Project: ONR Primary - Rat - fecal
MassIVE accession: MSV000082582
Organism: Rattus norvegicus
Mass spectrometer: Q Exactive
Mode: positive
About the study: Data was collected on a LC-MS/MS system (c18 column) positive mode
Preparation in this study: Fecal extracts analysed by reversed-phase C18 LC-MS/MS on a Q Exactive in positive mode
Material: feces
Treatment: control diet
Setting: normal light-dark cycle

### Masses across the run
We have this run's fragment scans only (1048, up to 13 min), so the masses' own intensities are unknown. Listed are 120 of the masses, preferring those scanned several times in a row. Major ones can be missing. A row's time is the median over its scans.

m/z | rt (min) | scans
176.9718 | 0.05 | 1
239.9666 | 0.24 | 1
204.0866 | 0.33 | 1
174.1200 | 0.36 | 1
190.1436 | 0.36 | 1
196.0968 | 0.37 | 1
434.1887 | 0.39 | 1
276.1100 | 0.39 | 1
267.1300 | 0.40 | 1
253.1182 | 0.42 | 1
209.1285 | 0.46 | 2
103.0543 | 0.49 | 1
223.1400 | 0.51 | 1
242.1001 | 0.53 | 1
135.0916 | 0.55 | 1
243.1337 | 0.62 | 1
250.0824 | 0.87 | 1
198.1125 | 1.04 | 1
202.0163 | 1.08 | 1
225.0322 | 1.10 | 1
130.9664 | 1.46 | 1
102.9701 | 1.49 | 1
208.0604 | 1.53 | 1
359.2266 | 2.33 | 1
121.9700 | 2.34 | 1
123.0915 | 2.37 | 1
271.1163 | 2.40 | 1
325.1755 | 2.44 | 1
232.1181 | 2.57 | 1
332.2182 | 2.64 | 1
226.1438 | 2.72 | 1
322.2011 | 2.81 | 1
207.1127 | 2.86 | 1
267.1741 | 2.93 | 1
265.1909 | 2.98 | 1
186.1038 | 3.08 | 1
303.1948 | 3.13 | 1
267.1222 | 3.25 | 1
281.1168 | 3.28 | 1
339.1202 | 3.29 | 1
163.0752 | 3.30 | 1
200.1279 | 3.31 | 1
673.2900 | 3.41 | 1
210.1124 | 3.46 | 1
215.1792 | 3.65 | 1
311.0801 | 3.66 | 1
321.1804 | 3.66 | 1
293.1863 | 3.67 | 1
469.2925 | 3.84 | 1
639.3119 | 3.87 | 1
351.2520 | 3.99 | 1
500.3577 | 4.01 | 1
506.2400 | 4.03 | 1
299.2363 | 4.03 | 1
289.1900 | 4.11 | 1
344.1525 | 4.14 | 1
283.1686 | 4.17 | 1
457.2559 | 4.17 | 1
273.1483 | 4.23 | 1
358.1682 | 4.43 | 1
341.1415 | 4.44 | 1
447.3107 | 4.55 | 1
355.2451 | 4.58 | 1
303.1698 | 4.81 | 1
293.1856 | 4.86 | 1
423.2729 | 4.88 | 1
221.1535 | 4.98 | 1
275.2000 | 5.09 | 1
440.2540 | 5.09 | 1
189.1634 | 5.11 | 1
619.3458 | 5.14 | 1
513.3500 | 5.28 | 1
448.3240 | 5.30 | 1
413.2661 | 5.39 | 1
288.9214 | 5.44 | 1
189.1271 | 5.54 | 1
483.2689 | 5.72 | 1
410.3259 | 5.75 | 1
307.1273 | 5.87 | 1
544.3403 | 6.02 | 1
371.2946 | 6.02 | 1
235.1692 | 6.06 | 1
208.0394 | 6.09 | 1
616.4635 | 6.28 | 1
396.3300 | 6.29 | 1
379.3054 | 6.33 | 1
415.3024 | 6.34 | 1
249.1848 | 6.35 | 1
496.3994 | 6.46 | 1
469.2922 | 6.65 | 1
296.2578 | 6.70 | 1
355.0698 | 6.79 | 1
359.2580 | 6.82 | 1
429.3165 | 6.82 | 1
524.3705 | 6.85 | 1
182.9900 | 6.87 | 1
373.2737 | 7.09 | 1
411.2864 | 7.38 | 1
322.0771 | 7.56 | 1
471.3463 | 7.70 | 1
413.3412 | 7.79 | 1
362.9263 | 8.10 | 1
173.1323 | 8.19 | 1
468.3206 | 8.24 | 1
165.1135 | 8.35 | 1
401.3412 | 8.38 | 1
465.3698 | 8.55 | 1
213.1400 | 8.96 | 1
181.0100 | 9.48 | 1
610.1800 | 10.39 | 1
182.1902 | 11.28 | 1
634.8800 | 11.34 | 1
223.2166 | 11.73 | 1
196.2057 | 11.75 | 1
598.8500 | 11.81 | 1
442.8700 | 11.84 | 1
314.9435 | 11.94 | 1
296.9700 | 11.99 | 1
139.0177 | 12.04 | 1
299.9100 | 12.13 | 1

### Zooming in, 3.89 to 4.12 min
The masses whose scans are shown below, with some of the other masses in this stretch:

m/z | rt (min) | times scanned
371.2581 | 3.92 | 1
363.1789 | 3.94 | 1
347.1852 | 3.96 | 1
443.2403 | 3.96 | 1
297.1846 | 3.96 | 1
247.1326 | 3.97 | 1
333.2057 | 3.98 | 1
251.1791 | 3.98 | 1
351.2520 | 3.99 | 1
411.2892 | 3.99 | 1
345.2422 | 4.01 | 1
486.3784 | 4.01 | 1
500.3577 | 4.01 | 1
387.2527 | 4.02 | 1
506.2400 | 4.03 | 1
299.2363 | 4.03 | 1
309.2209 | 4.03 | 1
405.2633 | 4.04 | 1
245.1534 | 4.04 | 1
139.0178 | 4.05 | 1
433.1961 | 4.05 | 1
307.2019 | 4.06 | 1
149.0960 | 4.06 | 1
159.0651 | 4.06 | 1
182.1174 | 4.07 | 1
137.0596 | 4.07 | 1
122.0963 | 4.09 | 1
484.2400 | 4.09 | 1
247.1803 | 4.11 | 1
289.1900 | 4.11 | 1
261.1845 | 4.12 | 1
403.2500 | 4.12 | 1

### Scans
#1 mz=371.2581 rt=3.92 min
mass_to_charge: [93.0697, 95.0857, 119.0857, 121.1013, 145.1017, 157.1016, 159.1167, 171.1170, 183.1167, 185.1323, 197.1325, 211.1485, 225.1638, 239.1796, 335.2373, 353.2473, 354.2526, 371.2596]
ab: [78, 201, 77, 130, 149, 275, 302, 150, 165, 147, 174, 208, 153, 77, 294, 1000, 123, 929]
Ion formula C24H35O3+; adduct and structure open. Estimated probability 1.00. Likely class: Steroids and steroid derivatives.
Peak formulas, by exact mass: 371.2596: precursor | 353.2473: C24H33O2+ (H2O lost) | 335.2373: C24H31O+ (2 H2O lost) | 239.1796: C18H23+ | 225.1638: C17H21+ | 211.1485: C16H19+ | 197.1325: C15H17+ | 185.1323: C14H17+ | 183.1167: C14H15+ | 171.1170: C13H15+ | 159.1167: C12H15+ | 157.1016: C12H13+ | 145.1017: C11H13+ | 121.1013: C9H13+ | 119.0857: C9H11+ | 95.0857: C7H11+ | 93.0697: C7H9+

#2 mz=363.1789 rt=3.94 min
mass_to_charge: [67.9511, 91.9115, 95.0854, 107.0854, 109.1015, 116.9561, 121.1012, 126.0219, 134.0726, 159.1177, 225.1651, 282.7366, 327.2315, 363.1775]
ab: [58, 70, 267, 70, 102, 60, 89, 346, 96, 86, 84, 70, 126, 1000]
Fragments with one fitting formula: 121.1012 C9H13+, 109.1015 C8H13+, 107.0854 C8H11+, 95.0854 C7H11+.

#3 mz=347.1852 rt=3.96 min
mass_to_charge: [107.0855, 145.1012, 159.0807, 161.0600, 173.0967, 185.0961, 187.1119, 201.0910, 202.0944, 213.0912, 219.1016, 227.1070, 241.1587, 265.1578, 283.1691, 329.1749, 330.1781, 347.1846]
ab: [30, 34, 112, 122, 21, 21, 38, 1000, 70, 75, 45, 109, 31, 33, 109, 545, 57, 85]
Ion formula C20H27O5+; adduct and structure open. Estimated probability 1.00. Likely class: Prenol lipids.
Peak formulas, by exact mass: 347.1846: precursor | 329.1749: C20H25O4+ (H2O lost) | 283.1691: C19H23O2+ (CH2O2 + H2O lost) | 227.1070: C15H15O2+ | 219.1016: C13H15O3+ | 213.0912: C14H13O2+ | 201.0910: C13H13O2+ | 161.0600: C10H9O2+ | 159.0807: C11H11O+

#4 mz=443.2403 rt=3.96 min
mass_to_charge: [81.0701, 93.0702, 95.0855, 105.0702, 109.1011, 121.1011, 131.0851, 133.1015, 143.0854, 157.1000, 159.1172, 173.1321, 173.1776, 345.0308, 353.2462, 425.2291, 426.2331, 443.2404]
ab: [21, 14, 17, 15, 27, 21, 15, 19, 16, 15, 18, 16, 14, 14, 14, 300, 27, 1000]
Ion C24H36NaO6+, likely [M+Na]+ of C24H36O6; structure open. Estimated probability 0.93.
Peak formulas, by exact mass: 443.2404: precursor | 425.2291: C24H34NaO5+ (H2O lost) | 353.2462: C22H34NaO2+ (C2H2O4 lost) | 173.1321: C13H17+ | 159.1172: C12H15+ | 143.0854: C11H11+ | 133.1015: C10H13+ | 131.0851: C10H11+ | 121.1011: C9H13+ | 109.1011: C8H13+ | 105.0702: C8H9+ | 95.0855: C7H11+ | 93.0702: C7H9+ | 81.0701: C6H9+

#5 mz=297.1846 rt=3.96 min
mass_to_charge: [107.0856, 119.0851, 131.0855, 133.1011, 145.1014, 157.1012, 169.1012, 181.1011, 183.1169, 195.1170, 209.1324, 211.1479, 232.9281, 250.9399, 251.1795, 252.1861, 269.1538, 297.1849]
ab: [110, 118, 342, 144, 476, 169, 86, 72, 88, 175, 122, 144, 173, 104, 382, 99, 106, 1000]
Ion formula C20H25O2+; adduct and structure open. Estimated probability 1.00.
Peak formulas, by exact mass: 297.1849: precursor | 269.1538: C18H21O2+ (C2H4 lost) | 251.1795: C19H23+ (CH2O2 lost) | 211.1479: C16H19+ (C4H6O2 lost) | 209.1324: C16H17+ (C4H8O2 lost) | 195.1170: C15H15+ | 183.1169: C14H15+ | 181.1011: C14H13+ | 169.1012: C13H13+ | 157.1012: C12H13+ | 145.1014: C11H13+ | 133.1011: C10H13+ | 131.0855: C10H11+ | 119.0851: C9H11+ | 107.0856: C8H11+

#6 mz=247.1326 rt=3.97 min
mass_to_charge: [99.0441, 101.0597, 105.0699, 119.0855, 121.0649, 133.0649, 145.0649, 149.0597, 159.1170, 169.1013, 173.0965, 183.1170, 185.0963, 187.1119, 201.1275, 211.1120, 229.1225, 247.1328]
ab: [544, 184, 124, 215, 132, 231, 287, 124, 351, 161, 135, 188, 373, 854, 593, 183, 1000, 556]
Ion formula C15H19O3+; adduct and structure open. Estimated probability 1.00.
Peak formulas, by exact mass: 247.1328: precursor | 229.1225: C15H17O2+ (H2O lost) | 211.1120: C15H15O+ (2 H2O lost) | 201.1275: C14H17O+ (CH2O2 lost) | 187.1119: C13H15O+ (C2H4O2 lost) | 185.0963: C13H13O+ (C2H6O2 lost) | 183.1170: C14H15+ (CH2O2 + H2O lost) | 173.0965: C12H13O+ (C3H6O2 lost) | 169.1013: C13H13+ (C2H6O3 lost) | 159.1170: C12H15+ (C3H4O3 lost) | 149.0597: C9H9O2+ (C6H10O lost) | 145.0649: C10H9O+ | 133.0649: C9H9O+ | 121.0649: C8H9O+ | 119.0855: C9H11+ | 105.0699: C8H9+ | 101.0597: C5H9O2+ | 99.0441: C5H7O2+

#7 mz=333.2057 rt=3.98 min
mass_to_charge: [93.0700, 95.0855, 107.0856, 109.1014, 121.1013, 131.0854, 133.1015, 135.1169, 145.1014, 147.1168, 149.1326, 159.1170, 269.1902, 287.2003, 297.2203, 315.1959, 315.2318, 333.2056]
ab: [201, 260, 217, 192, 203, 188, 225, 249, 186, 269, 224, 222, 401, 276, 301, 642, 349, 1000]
Ion formula C20H29O4+; adduct and structure open. Estimated probability 1.00.
Ranked candidates: 0.06 CC(C)(O)c1ccc2c(c1)C(O)CC1C(C)(C(=O)O)CCCC21C as [M+H]+ | 0.04 CC1(C(=O)O)CCCC2(C)C1CCC13CC(CC(O)C21)C1(CO1)C3O as [M+H-H2O]+ | 0.90 something else
Peak formulas, by exact mass: 333.2056: precursor | 315.1959: C20H27O3+ (H2O lost) | 287.2003: C19H27O2+ (CH2O2 lost) | 269.1902: C19H25O+ (CH2O2 + H2O lost) | 159.1170: C12H15+ | 149.1326: C11H17+ | 147.1168: C11H15+ | 145.1014: C11H13+ | 135.1169: C10H15+ | 133.1015: C10H13+ | 131.0854: C10H11+ | 121.1013: C9H13+ | 109.1014: C8H13+ | 107.0856: C8H11+ | 95.0855: C7H11+ | 93.0700: C7H9+

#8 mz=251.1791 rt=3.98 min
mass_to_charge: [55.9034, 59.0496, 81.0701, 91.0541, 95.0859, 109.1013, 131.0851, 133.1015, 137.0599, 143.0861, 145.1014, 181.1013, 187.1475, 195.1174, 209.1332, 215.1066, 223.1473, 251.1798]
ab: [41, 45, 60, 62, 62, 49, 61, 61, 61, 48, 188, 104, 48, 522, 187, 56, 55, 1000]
Ion formula C19H23+; adduct and structure open. Estimated probability 0.99.
Peak formulas, by exact mass: 251.1798: precursor | 209.1332: C16H17+ (C3H6 lost) | 195.1174: C15H15+ (C4H8 lost) | 187.1475: C14H19+ (C5H4 lost) | 181.1013: C14H13+ (C5H10 lost) | 145.1014: C11H13+ | 143.0861: C11H11+ | 133.1015: C10H13+ | 131.0851: C10H11+ | 109.1013: C8H13+ | 95.0859: C7H11+ | 91.0541: C7H7+ | 81.0701: C6H9+

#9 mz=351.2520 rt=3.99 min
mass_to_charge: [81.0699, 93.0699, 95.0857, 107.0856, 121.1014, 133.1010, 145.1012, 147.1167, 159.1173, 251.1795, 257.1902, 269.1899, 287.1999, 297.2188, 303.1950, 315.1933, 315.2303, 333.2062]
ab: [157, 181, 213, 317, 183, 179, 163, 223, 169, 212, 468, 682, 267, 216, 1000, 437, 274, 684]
Ion formula probably C21H35O4+. Estimated probability 0.57.
Ranked candidates for C21H34O4 [M+H]+: 0.13 3alpha,20alpha,21-Trihydroxy-5beta-pregnane-11-one, CC12CC(=O)C3C(CCC4CC(O)CCC43C)C1CCC2C(O)CO | 0.06 Pregnanetriolone, CC(O)C1(O)CCC2C3CCC4CC(O)CCC4(C)C3C(=O)CC21C | 0.81 something else
Peak formulas, by exact mass: 303.1950: C19H27O3+ | 287.1999: C19H27O2+ | 269.1899: C19H25O+ | 257.1902: C18H25O+ | 251.1795: C19H23+ | 159.1173: C12H15+ | 147.1167: C11H15+ | 145.1012: C11H13+ | 133.1010: C10H13+ | 121.1014: C9H13+ | 107.0856: C8H11+ | 95.0857: C7H11+ | 93.0699: C7H9+ | 81.0699: C6H9+

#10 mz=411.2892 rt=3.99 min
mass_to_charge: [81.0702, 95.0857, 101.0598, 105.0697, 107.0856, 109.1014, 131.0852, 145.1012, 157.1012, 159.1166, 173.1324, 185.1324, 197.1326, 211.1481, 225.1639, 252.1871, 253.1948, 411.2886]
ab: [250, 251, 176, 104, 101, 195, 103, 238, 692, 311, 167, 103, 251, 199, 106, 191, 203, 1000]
Ion formula C27H39O3+; adduct and structure open. Estimated probability 1.00.
Peak formulas, by exact mass: 411.2886: precursor | 253.1948: C19H25+ | 252.1871: C19H24+• | 225.1639: C17H21+ | 211.1481: C16H19+ | 197.1326: C15H17+ | 185.1324: C14H17+ | 173.1324: C13H17+ | 159.1166: C12H15+ | 157.1012: C12H13+ | 145.1012: C11H13+ | 131.0852: C10H11+ | 109.1014: C8H13+ | 107.0856: C8H11+ | 105.0697: C8H9+ | 101.0598: C5H9O2+ | 95.0857: C7H11+ | 81.0702: C6H9+

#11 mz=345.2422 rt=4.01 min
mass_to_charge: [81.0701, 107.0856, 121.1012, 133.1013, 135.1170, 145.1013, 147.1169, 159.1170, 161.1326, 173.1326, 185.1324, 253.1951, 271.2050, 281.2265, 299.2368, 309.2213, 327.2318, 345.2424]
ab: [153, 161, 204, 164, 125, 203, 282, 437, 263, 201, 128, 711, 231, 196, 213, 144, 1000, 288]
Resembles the [M+H-H2O]+ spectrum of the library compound (CC1(C(=O)O)CCCC2(C)C1CCC13CC(CCC21)C1(CO)OC31, m/z 317.2111); the precursor differs by +C2H4. Ion formula C22H33O3+. The scaffold is a hypothesis.
Peak formulas, by exact mass: 345.2424: precursor | 327.2318: C22H31O2+ (H2O lost) | 309.2213: C22H29O+ (2 H2O lost) | 299.2368: C21H31O+ (CH2O2 lost) | 281.2265: C21H29+ (CH2O2 + H2O lost) | 271.2050: C19H27O+ (C3H6O2 lost) | 253.1951: C19H25+ (C3H8O3 lost) | 185.1324: C14H17+ | 173.1326: C13H17+ | 161.1326: C12H17+ | 159.1170: C12H15+ | 147.1169: C11H15+ | 145.1013: C11H13+ | 135.1170: C10H15+ | 133.1013: C10H13+ | 121.1012: C9H13+ | 107.0856: C8H11+ | 81.0701: C6H9+

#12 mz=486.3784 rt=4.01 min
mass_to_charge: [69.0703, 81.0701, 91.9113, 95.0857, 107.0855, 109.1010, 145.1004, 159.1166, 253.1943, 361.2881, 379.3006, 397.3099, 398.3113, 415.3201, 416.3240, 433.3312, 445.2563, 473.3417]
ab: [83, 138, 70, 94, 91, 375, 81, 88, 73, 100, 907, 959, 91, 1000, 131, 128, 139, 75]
Ion C27H52NO6+, likely [M+NH4]+ of C27H48O6; structure open. Estimated probability 0.96.
Peak formulas, by exact mass: 433.3312: C27H45O4+ (2 H2O + NH3 lost) | 415.3201: C27H43O3+ | 397.3099: C27H41O2+ | 253.1943: C19H25+ | 159.1166: C12H15+ | 145.1004: C11H13+ | 109.1010: C8H13+ | 107.0855: C8H11+ | 95.0857: C7H11+ | 81.0701: C6H9+ | 69.0703: C5H9+

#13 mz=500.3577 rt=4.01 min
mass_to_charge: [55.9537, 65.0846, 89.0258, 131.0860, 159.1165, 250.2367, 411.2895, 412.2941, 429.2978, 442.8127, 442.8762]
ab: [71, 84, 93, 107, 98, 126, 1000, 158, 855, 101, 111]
Ion formula C27H50NO7+; adduct and structure open. A better scan would help confirm this.

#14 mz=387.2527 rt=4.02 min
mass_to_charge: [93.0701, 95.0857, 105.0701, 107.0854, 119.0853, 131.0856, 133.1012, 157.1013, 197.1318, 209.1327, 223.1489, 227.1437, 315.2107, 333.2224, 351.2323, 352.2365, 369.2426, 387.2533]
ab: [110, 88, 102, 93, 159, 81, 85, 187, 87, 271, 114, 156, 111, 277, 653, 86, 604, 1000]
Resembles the [M+H-2H2O]+ spectrum of 3alpha,6beta,7beta,12alpha-Tetrahydroxy-5beta-cholan-24-oic Acid (CC(CCC(=O)O)C1CCC2C3C(O)C(O)C4CC(O)CCC4(C)C3CC(O)C12C, m/z 389.2686); the precursor differs by -H2. That gives C24H35O4+. The formula is firmer than the structure.
Peak formulas, by exact mass: 387.2533: precursor | 369.2426: C24H33O3+ (H2O lost) | 351.2323: C24H31O2+ (2 H2O lost) | 333.2224: C24H29O+ (3 H2O lost) | 315.2107: C24H27+ | 227.1437: C16H19O+ | 223.1489: C17H19+ | 209.1327: C16H17+ | 197.1318: C15H17+ | 157.1013: C12H13+ | 133.1012: C10H13+ | 131.0856: C10H11+ | 119.0853: C9H11+ | 107.0854: C8H11+ | 105.0701: C8H9+ | 95.0857: C7H11+ | 93.0701: C7H9+

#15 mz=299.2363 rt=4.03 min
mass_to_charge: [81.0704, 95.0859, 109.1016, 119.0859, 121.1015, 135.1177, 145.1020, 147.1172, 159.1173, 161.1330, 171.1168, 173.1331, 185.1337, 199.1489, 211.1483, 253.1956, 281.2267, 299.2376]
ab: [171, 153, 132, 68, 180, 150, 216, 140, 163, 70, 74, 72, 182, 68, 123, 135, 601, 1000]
Ion formula C21H31O+; adduct and structure open. Estimated probability 1.00.
Ranked candidates for C21H32O2 [M+H-H2O]+: 0.25 5beta-pregnan-3,20-dione, CC(=O)C1CCC2C3CCC4CC(=O)CCC4(C)C3CCC12C | 0.04 C=C1CCC2C3CCC4CC(C)(O)CCC4(C=O)C3CCC12C | 0.71 something else
Peak formulas, by exact mass: 299.2376: precursor | 281.2267: C21H29+ (H2O lost) | 253.1956: C19H25+ (C2H6O lost) | 211.1483: C16H19+ (C5H12O lost) | 199.1489: C15H19+ | 173.1331: C13H17+ | 171.1168: C13H15+ | 161.1330: C12H17+ | 159.1173: C12H15+ | 147.1172: C11H15+ | 145.1020: C11H13+ | 135.1177: C10H15+ | 121.1015: C9H13+ | 119.0859: C9H11+ | 109.1016: C8H13+ | 95.0859: C7H11+ | 81.0704: C6H9+

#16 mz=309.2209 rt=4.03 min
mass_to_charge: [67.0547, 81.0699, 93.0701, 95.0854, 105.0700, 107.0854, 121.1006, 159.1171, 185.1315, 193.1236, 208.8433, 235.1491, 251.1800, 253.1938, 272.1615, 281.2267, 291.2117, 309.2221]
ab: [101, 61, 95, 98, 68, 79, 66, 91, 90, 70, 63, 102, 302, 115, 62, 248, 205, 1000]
Ion formula probably C22H29O+. Estimated probability 0.77.
Peak formulas, by exact mass: 309.2221: precursor | 291.2117: C22H27+ (H2O lost) | 281.2267: C21H29+ (CO lost) | 251.1800: C19H23+ (C3H6O lost) | 235.1491: C18H19+ (C4H10O lost) | 159.1171: C12H15+ | 121.1006: C9H13+ | 107.0854: C8H11+ | 105.0700: C8H9+ | 95.0854: C7H11+ | 93.0701: C7H9+ | 81.0699: C6H9+ | 67.0547: C5H7+

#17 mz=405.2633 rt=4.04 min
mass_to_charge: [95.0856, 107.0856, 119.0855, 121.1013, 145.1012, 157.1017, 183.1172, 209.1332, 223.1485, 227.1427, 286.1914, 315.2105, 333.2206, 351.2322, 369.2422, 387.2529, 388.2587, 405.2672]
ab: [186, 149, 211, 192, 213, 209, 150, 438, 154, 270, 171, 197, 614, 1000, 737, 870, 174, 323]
Ion C24H37O5+, likely [M+H]+ of C24H36O5; structure open. Estimated probability 0.83.
Ranked candidates for C24H36O5 [M+H]+: 0.15 12alpha-hydroxy-3,7-diketocholanic acid, CC(CCC(=O)O)C1CCC2C3C(=O)CC4CC(=O)CCC4(C)C3CC(O)C12C | 0.09 3alpha,12alpha-Dihydroxy-6-oxo-5beta-chol-7-en-24-oic Acid, CC(CCC(=O)O)C1CCC2C3=CC(=O)C4CC(O)CCC4(C)C3CC(O)C21C | 0.04 6,7-diketolithocholic acid, CC(CCC(=O)O)C1CCC2C3C(=O)C(=O)C4CC(O)CCC4(C)C3CCC12C | 0.04 3alpha-Hydroxy-1,7-dioxo-5beta-cholan-24-oic Acid, CC(CCC(=O)O)C1CCC2C3C(=O)CC4CC(O)CC(=O)C4(C)C3CCC12C | 0.03 2beta,3beta-Dihydroxy-6-oxo-5alpha-chol-7-en-24-oic acid, CC(CCC(=O)O)C1CCC2C3=CC(=O)C4CC(O)C(O)CC4(C)C3CCC21C | 0.65 something else
Peak formulas, by exact mass: 405.2672: precursor | 387.2529: C24H35O4+ (H2O lost) | 369.2422: C24H33O3+ (2 H2O lost) | 351.2322: C24H31O2+ (3 H2O lost) | 333.2206: C24H29O+ | 315.2105: C24H27+ | 227.1427: C16H19O+ | 209.1332: C16H17+ | 183.1172: C14H15+ | 157.1017: C12H13+ | 145.1012: C11H13+ | 121.1013: C9H13+ | 119.0855: C9H11+ | 107.0856: C8H11+ | 95.0856: C7H11+

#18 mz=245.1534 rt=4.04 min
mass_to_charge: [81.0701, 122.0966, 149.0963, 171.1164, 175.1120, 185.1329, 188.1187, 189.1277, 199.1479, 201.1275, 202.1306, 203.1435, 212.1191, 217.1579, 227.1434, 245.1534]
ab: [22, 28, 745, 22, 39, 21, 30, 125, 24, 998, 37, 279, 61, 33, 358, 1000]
Ion formula C16H21O2+; adduct and structure open. Estimated probability 1.00.
Peak formulas, by exact mass: 245.1534: precursor | 227.1434: C16H19O+ (H2O lost) | 203.1435: C14H19O+ (C2H2O lost) | 201.1275: C14H17O+ (C2H4O lost) | 189.1277: C13H17O+ (C3H4O lost) | 149.0963: C10H13O+ (C6H8O lost)

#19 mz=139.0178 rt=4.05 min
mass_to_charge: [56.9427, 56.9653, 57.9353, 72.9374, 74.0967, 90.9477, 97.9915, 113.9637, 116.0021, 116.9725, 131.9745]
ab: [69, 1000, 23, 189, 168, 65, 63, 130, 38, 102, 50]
Reads as inorganic or metal-containing ion. Estimated probability 0.80.

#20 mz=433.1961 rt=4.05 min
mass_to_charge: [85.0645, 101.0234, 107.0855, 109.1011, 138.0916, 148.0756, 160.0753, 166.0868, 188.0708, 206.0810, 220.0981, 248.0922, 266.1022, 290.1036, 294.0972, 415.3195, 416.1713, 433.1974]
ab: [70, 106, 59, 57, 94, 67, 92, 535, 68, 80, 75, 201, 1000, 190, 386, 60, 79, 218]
Ion formula C22H29N2O7+; adduct and structure open. Estimated probability 0.98.
Peak formulas, by exact mass: 433.1974: precursor | 416.1713: C22H26NO7+ (NH3 lost) | 294.0972: C14H16NO6+ | 290.1036: C15H16NO5+ | 266.1022: C13H16NO5+ | 248.0922: C13H14NO4+ | 206.0810: C11H12NO3+ | 188.0708: C11H10NO2+ | 166.0868: C9H12NO2+ | 160.0753: C10H10NO+ | 148.0756: C9H10NO+ | 138.0916: C8H12NO+ | 109.1011: C8H13+ | 107.0855: C8H11+ | 101.0234: C4H5O3+ | 85.0645: C5H9O+

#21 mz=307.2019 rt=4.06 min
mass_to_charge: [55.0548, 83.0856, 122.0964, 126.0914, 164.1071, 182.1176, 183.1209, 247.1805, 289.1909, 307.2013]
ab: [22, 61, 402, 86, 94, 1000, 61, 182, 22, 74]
Ion formula probably C17H27N2O3+. Estimated probability 0.51.
Peak formulas, by exact mass: 307.2013: precursor | 247.1805: C15H23N2O+ (C2H4O2 lost) | 182.1176: C10H16NO2+ | 164.1071: C10H14NO+ | 126.0914: C7H12NO+ | 122.0964: C8H12N+ | 83.0856: C6H11+

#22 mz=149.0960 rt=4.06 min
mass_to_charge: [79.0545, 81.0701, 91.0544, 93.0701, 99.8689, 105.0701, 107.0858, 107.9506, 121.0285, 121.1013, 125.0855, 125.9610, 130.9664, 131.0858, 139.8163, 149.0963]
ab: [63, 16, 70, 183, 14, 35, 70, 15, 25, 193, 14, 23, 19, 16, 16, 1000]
Ion formula C10H13O+; adduct and structure open. Estimated probability 1.00.
Peak formulas, by exact mass: 149.0963: precursor | 131.0858: C10H11+ (H2O lost) | 121.1013: C9H13+ (CO lost) | 107.0858: C8H11+ (C2H2O lost) | 105.0701: C8H9+ (C2H4O lost) | 93.0701: C7H9+ (C3H4O lost) | 91.0544: C7H7+ (C3H6O lost) | 81.0701: C6H9+ (C4H4O lost) | 79.0545: C6H7+ (C4H6O lost)

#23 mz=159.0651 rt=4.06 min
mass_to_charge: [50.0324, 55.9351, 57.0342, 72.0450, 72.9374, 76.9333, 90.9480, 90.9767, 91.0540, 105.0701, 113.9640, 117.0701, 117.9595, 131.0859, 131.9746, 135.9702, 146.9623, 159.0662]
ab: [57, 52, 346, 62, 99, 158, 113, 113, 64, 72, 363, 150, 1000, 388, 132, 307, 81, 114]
Ion formula probably C7H11O4+. A better scan would help confirm this.

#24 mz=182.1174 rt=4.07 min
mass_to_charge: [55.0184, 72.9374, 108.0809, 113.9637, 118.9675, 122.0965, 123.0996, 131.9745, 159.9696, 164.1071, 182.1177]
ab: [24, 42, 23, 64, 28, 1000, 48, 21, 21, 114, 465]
Ion C10H16NO2+, likely [M+H]+ of C10H15NO2; structure open. Estimated probability 0.97.
Peak formulas, by exact mass: 182.1177: precursor | 164.1071: C10H14NO+ (H2O lost) | 122.0965: C8H12N+ (C2H4O2 lost)

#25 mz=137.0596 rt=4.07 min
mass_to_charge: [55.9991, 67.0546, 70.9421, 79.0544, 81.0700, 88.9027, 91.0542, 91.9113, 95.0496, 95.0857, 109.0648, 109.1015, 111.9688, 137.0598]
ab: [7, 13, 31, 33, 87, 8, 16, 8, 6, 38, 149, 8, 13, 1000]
Ion formula C8H9O2+; adduct and structure open. Estimated probability 1.00.
Peak formulas, by exact mass: 137.0598: precursor | 109.0648: C7H9O+ (CO lost) | 95.0496: C6H7O+ (C2H2O lost) | 91.0542: C7H7+ (CH2O2 lost) | 81.0700: C6H9+ (C2O2 lost) | 79.0544: C6H7+ (C2H2O2 lost) | 67.0546: C5H7+ (C3H2O2 lost)

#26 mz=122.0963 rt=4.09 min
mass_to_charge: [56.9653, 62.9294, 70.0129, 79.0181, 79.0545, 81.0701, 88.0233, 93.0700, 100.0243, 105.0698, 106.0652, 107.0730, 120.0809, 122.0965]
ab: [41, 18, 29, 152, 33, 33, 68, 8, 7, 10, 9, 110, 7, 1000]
Ion C8H12N+, likely [M+H]+ of C8H11N; structure open.

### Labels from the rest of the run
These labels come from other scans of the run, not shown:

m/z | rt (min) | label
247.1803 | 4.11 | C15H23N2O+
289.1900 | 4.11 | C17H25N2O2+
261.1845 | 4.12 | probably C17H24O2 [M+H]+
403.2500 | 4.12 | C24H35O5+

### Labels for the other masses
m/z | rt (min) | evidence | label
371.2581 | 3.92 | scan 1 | C24H35O3+
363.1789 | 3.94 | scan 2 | not assigned
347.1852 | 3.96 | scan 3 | C20H27O5+
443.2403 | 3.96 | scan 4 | probably C24H36O6 [M+Na]+
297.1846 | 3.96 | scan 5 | C20H25O2+
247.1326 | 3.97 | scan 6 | C15H19O3+
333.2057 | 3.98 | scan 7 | C20H29O4+
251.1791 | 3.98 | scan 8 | C19H23+
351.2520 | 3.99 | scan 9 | tentatively C21H35O4+
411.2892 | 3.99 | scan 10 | C27H39O3+
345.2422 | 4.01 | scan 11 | C22H33O3+
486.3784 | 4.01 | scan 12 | probably C27H48O6 [M+NH4]+
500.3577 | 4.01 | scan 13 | probably C27H50NO7+
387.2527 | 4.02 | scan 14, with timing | probably [M+H-H2O]+ of the molecule that gives 405.2633 (C24H36O5)
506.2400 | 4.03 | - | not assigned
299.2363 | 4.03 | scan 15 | C21H31O+
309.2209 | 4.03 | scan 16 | tentatively C22H29O+
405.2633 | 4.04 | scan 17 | probably C24H36O5 [M+H]+
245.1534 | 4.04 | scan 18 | C16H21O2+
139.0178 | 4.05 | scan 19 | probably an inorganic or metal-containing ion
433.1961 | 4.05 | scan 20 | C22H29N2O7+
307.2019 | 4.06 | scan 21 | tentatively C17H27N2O3+
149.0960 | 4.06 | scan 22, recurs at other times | C10H13O+ (perhaps background, or a peak's tail)
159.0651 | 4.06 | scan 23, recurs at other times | tentatively C7H11O4+ (perhaps background, or a peak's tail)
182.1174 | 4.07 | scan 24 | probably C10H15NO2 [M+H]+
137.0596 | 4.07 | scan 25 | C8H9O2+
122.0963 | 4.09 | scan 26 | probably C8H11N [M+H]+
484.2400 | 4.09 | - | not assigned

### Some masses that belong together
- At 4.04 min, 2 masses probably come from one molecule, C24H36O5: 405.2633 [M+H]+ and 387.2527 [M+H-H2O]+.